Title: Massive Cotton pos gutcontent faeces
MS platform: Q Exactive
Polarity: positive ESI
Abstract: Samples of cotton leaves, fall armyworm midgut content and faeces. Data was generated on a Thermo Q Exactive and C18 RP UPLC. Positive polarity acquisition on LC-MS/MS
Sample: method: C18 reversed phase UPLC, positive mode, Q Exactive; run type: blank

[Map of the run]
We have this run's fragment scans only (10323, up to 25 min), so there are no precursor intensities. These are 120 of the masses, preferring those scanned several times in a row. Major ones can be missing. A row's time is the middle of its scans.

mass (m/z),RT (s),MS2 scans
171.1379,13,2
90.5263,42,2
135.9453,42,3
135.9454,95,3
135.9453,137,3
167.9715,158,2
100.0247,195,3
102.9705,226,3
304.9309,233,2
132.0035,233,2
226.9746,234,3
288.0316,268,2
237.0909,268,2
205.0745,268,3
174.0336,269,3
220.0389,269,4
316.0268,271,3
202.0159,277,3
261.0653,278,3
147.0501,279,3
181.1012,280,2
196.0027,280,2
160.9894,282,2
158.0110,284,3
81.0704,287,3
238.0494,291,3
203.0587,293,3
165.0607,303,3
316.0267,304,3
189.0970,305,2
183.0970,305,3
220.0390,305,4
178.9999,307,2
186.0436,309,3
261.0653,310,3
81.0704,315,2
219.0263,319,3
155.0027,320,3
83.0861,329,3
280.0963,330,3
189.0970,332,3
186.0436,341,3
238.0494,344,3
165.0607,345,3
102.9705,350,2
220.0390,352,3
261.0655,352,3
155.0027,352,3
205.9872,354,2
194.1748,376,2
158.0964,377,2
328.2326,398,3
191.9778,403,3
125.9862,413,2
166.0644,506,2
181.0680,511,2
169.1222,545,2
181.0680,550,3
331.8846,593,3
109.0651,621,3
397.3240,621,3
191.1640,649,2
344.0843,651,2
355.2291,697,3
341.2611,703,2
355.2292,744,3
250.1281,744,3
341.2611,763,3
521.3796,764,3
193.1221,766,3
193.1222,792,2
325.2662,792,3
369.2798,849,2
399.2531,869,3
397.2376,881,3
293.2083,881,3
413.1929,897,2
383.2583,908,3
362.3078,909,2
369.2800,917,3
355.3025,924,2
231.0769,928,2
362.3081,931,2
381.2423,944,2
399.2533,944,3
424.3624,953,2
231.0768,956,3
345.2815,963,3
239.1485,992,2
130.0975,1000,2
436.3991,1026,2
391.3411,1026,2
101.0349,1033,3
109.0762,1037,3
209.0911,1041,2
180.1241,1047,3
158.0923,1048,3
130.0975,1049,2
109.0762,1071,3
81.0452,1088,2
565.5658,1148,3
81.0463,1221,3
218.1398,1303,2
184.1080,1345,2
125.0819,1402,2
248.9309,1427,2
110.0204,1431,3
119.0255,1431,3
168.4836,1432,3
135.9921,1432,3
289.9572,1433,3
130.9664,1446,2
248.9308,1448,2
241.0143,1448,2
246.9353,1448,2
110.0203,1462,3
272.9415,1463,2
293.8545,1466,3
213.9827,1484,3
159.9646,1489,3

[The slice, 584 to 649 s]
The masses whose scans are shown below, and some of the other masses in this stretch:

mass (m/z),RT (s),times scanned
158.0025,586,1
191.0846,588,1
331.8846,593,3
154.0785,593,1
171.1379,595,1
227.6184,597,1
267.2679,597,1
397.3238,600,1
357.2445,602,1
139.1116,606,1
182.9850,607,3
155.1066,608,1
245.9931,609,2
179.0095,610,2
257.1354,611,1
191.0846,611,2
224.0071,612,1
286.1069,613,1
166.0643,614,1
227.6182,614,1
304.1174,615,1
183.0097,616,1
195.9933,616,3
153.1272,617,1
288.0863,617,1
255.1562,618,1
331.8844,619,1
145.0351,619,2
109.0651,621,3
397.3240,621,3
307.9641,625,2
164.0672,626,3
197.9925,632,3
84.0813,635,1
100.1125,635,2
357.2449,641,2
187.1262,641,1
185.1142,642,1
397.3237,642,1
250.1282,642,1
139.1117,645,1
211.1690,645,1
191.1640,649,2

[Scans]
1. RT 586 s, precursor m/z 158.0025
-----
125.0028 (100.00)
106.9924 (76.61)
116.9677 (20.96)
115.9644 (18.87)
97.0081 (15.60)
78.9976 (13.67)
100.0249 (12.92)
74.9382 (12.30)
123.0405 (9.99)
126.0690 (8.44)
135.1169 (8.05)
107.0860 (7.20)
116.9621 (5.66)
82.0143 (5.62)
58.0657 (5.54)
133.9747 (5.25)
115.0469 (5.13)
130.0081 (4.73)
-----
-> Formula: undetermined. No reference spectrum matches.

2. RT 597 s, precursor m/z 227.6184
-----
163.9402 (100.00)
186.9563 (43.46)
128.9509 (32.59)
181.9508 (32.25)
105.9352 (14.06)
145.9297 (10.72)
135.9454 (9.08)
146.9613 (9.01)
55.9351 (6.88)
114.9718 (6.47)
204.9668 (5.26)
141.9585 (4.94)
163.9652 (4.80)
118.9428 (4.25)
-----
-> Likely inorganic or metal-containing ion. Estimated probability 0.80.

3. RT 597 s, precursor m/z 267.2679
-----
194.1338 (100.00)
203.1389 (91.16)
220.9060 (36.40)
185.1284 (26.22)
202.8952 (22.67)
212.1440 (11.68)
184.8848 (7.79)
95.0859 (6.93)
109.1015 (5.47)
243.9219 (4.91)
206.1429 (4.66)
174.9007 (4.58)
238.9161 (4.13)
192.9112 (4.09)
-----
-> Ion formula probably C18H35O+. This spectrum alone may not be enough to confirm it. Much of the strong signal is not assigned to this ion.

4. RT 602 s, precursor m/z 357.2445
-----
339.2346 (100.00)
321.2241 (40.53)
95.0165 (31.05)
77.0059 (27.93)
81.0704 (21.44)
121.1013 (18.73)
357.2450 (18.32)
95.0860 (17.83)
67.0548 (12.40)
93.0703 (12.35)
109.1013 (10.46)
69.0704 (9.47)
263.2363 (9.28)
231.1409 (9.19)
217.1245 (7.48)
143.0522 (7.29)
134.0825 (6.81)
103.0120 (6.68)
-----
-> Precursor loses H2O to 339.2346, 2 H2O to 321.2241. Small ions: 121.1013 C9H13+, 109.1013 C8H13+, 95.0860 C7H11+, 93.0703 C7H9+, 81.0704 C6H9+, 69.0704 C5H9+, 67.0548 C5H7+. Formula: undetermined. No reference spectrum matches.

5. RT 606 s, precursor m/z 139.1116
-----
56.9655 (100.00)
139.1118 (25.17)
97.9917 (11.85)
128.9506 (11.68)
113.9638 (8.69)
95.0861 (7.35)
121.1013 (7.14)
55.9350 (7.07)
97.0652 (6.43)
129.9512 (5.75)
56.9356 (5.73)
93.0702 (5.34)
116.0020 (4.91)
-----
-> Ion formula probably C9H15O+. This spectrum alone may not be enough to confirm it. Much of the strong signal is not assigned to this ion.

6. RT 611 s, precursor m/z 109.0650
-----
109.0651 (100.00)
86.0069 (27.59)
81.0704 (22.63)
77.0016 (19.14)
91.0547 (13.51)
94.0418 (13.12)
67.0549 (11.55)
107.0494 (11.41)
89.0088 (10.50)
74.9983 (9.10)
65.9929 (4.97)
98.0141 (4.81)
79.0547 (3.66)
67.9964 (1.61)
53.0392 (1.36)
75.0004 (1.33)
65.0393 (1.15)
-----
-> The ion is C7H9O+. This scan alone may not settle the call.

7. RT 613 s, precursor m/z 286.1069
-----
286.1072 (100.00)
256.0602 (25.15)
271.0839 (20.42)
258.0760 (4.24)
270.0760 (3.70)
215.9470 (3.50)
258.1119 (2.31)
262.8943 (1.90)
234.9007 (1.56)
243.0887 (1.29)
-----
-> Ion C16H16NO4+, likely [M+H]+ of C16H15NO4; structure open. Estimated probability 0.75.
Structure candidates for C16H15NO4 [M+H]+, most likely first:
- COc1cc2oc(=O)c3c(c2c2nc(C)oc12)CCCC3 10%
- other 90%
Annotated peaks:
- 256.0602 C14H10NO4+
- 258.0760 C14H12NO4+
- 270.0760 C15H12NO4+
- 271.0839 C15H13NO4+•
- 286.1072 C16H16NO4+ (precursor)

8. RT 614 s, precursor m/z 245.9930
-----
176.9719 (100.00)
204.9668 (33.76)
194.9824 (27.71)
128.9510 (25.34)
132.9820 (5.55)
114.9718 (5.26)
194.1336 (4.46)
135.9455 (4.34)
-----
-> Likely inorganic or metal-containing ion. Estimated probability 0.80.

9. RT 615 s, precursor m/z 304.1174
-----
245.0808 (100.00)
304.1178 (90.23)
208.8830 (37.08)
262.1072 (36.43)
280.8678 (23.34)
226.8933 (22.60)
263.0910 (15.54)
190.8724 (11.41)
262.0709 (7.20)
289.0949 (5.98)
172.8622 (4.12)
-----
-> Ion formula probably C16H18NO5+. This ion alone may not settle the call. Estimated probability 0.78.
Annotated peaks:
- 245.0808 C14H13O4+
- 262.0709 C13H12NO5+
- 262.1072 C14H16NO4+
- 304.1178 C16H18NO5+ (precursor)

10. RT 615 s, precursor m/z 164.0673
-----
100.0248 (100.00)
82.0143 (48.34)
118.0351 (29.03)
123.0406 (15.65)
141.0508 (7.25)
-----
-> Probably not a sample metabolite as such: magnesium adduct ion, MgC6H10N3O+. Estimated probability 0.56.

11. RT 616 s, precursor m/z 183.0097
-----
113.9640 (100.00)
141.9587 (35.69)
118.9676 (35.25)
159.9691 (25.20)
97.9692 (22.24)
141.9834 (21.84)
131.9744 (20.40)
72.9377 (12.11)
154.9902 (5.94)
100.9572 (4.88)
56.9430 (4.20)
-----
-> Likely inorganic or metal-containing ion. Estimated probability 0.80.

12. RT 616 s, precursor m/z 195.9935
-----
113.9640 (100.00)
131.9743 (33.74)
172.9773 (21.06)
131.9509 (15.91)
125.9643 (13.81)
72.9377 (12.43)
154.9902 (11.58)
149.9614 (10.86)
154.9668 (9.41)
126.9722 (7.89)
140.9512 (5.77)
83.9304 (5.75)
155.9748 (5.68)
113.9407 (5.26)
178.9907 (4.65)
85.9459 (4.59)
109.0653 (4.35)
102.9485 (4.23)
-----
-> Likely inorganic or metal-containing ion. Estimated probability 0.80.

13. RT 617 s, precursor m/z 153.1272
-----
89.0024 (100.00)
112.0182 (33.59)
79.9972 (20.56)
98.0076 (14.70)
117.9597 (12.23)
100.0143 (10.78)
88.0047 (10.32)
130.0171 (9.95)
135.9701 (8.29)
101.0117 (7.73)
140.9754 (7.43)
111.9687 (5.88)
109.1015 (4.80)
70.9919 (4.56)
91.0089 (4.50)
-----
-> Ion C10H17O+, likely [M+H]+ of C10H16O; structure open. Much of the strong signal is not assigned to this ion.

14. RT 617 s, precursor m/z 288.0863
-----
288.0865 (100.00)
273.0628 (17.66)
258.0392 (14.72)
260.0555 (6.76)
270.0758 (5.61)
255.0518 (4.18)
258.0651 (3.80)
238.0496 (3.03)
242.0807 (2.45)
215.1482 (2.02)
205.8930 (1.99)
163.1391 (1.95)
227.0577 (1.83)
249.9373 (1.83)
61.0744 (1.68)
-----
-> Ion C15H14NO5+, likely [M+H]+ of C15H13NO5; structure open. Estimated probability 0.94.
Annotated peaks:
- 227.0577 C13H9NO3+•
- 238.0496 C14H8NO3+
- 260.0555 C13H10NO5+
- 270.0758 C15H12NO4+
- 273.0628 C14H11NO5+•
- 288.0865 C15H14NO5+ (precursor)

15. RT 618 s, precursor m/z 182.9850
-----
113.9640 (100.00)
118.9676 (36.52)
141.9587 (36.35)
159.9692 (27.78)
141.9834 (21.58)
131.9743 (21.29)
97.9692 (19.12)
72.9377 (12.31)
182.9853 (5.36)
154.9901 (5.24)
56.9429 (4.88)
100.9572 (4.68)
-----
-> Probably not a sample metabolite as such: iron adduct ion, FeC5H7N2O2+. Estimated probability 0.93.

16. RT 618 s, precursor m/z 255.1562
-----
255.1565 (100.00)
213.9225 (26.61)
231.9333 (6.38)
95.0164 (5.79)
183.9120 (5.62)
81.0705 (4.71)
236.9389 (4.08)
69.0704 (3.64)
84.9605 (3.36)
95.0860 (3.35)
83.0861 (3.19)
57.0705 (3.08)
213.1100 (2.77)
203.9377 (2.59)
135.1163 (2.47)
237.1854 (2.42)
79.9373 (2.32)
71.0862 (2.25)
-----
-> Precursor loses C3H6 to 213.1100. Small ions: 83.0861 C6H11+, 71.0862 C5H11+, 69.0704 C5H9+, 57.0705 C4H9+. Formula: undetermined. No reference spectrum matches.

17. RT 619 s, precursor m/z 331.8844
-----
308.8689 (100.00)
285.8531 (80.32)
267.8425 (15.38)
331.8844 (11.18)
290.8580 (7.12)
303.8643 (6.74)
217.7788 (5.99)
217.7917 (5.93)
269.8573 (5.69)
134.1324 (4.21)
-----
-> Likely inorganic or metal-containing ion. Estimated probability 0.80.

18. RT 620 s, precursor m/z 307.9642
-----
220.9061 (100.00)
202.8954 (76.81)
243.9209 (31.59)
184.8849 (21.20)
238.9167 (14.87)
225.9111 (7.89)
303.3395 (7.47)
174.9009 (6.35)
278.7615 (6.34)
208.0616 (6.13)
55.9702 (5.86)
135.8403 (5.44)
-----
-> Likely inorganic or metal-containing ion. Estimated probability 0.80.

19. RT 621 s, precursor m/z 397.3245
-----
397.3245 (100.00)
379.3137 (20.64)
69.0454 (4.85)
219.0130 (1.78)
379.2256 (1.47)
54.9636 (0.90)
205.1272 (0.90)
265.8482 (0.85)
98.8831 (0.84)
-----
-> Small ions: 69.0454 C3H5N2+. Tentative formulas, best first: C23H45N2OS+, score 0.31. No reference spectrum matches.

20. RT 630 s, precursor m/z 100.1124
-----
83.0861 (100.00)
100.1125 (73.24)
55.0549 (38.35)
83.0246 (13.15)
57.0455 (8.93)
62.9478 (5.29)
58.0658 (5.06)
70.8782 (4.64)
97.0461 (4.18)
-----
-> The ion is C6H14N+. Estimated probability 0.92. Class: Organonitrogen compounds.
Annotated peaks:
- 55.0549 C4H7+
- 58.0658 C3H8N+
- 83.0861 C6H11+
- 100.1125 C6H14N+ (precursor)

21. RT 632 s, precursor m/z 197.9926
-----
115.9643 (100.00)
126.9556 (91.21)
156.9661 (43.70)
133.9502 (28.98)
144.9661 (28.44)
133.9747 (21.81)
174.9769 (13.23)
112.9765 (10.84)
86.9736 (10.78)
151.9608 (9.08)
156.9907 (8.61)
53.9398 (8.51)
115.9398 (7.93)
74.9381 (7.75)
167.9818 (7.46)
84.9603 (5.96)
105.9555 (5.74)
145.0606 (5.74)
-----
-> Likely inorganic or metal-containing ion. Estimated probability 0.80.

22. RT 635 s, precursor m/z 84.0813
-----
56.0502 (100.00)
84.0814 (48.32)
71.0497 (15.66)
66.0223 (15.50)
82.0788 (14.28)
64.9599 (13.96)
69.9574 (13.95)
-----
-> Precursor loses C2H4 to 56.0502. Small ions: 56.0502 C3H6N+. Formula: undetermined. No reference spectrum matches.

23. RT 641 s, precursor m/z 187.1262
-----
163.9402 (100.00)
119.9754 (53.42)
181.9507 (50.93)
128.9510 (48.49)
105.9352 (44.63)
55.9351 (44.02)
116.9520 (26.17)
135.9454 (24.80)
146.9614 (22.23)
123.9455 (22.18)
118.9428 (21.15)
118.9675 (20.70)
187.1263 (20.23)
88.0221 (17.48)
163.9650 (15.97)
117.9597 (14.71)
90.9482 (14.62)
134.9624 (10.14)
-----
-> Likely inorganic or metal-containing ion. Estimated probability 0.80.

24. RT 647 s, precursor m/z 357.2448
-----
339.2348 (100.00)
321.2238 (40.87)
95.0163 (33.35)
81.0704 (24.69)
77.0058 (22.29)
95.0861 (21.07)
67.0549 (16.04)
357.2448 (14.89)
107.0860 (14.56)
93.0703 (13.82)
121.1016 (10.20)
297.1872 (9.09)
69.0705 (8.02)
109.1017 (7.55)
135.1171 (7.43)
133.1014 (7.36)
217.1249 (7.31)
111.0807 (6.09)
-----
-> Precursor loses H2O to 339.2348. Small ions: 135.1171 C10H15+, 133.1014 C10H13+, 121.1016 C9H13+, 111.0807 C7H11O+, 109.1017 C8H13+, 107.0860 C8H11+, 95.0861 C7H11+, 93.0703 C7H9+, 81.0704 C6H9+, 69.0705 C5H9+, 67.0549 C5H7+. Formula: undetermined. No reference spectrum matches.

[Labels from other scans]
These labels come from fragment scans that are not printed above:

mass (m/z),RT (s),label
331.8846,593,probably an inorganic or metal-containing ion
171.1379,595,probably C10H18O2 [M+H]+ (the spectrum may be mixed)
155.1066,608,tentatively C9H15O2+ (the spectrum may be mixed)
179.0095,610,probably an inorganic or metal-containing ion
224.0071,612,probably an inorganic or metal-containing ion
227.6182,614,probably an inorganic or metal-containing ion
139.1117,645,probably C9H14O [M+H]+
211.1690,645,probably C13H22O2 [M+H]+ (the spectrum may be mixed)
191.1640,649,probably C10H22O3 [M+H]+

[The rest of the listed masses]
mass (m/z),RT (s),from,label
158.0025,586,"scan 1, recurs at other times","unknown (perhaps background, or a peak's tail)"
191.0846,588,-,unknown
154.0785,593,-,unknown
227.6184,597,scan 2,probably an inorganic or metal-containing ion
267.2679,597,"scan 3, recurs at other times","tentatively C18H35O+ (the spectrum may be mixed) (perhaps background, or a peak's tail)"
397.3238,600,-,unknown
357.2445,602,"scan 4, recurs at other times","unknown (perhaps background, or a peak's tail)"
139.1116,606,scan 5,tentatively C9H15O+ (the spectrum may be mixed)
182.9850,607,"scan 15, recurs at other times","probably an iron adduct ion (perhaps background, or a peak's tail)"
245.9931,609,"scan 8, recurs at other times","probably an inorganic or metal-containing ion (perhaps background, or a peak's tail)"
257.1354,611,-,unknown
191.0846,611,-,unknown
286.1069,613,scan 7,probably C16H15NO4 [M+H]+
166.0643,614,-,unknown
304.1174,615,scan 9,tentatively C16H18NO5+
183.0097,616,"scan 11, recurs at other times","probably an inorganic or metal-containing ion (perhaps background, or a peak's tail)"
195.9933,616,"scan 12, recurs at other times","probably an inorganic or metal-containing ion (perhaps background, or a peak's tail)"
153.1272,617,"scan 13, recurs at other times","probably C10H16O [M+H]+ (the spectrum may be mixed) (perhaps background, or a peak's tail)"
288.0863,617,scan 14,probably C15H13NO5 [M+H]+
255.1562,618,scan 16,unknown
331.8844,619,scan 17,probably an inorganic or metal-containing ion
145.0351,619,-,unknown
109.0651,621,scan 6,probably C7H9O+
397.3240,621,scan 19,unknown
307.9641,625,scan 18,probably an inorganic or metal-containing ion
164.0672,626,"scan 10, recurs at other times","probably a magnesium adduct ion (perhaps background, or a peak's tail)"
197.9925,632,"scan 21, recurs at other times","probably an inorganic or metal-containing ion (perhaps background, or a peak's tail)"
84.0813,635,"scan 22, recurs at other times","unknown (perhaps background, or a peak's tail)"
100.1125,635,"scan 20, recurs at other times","C6H14N+ (perhaps background, or a peak's tail)"
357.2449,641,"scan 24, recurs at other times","unknown (perhaps background, or a peak's tail)"
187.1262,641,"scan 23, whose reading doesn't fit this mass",unknown
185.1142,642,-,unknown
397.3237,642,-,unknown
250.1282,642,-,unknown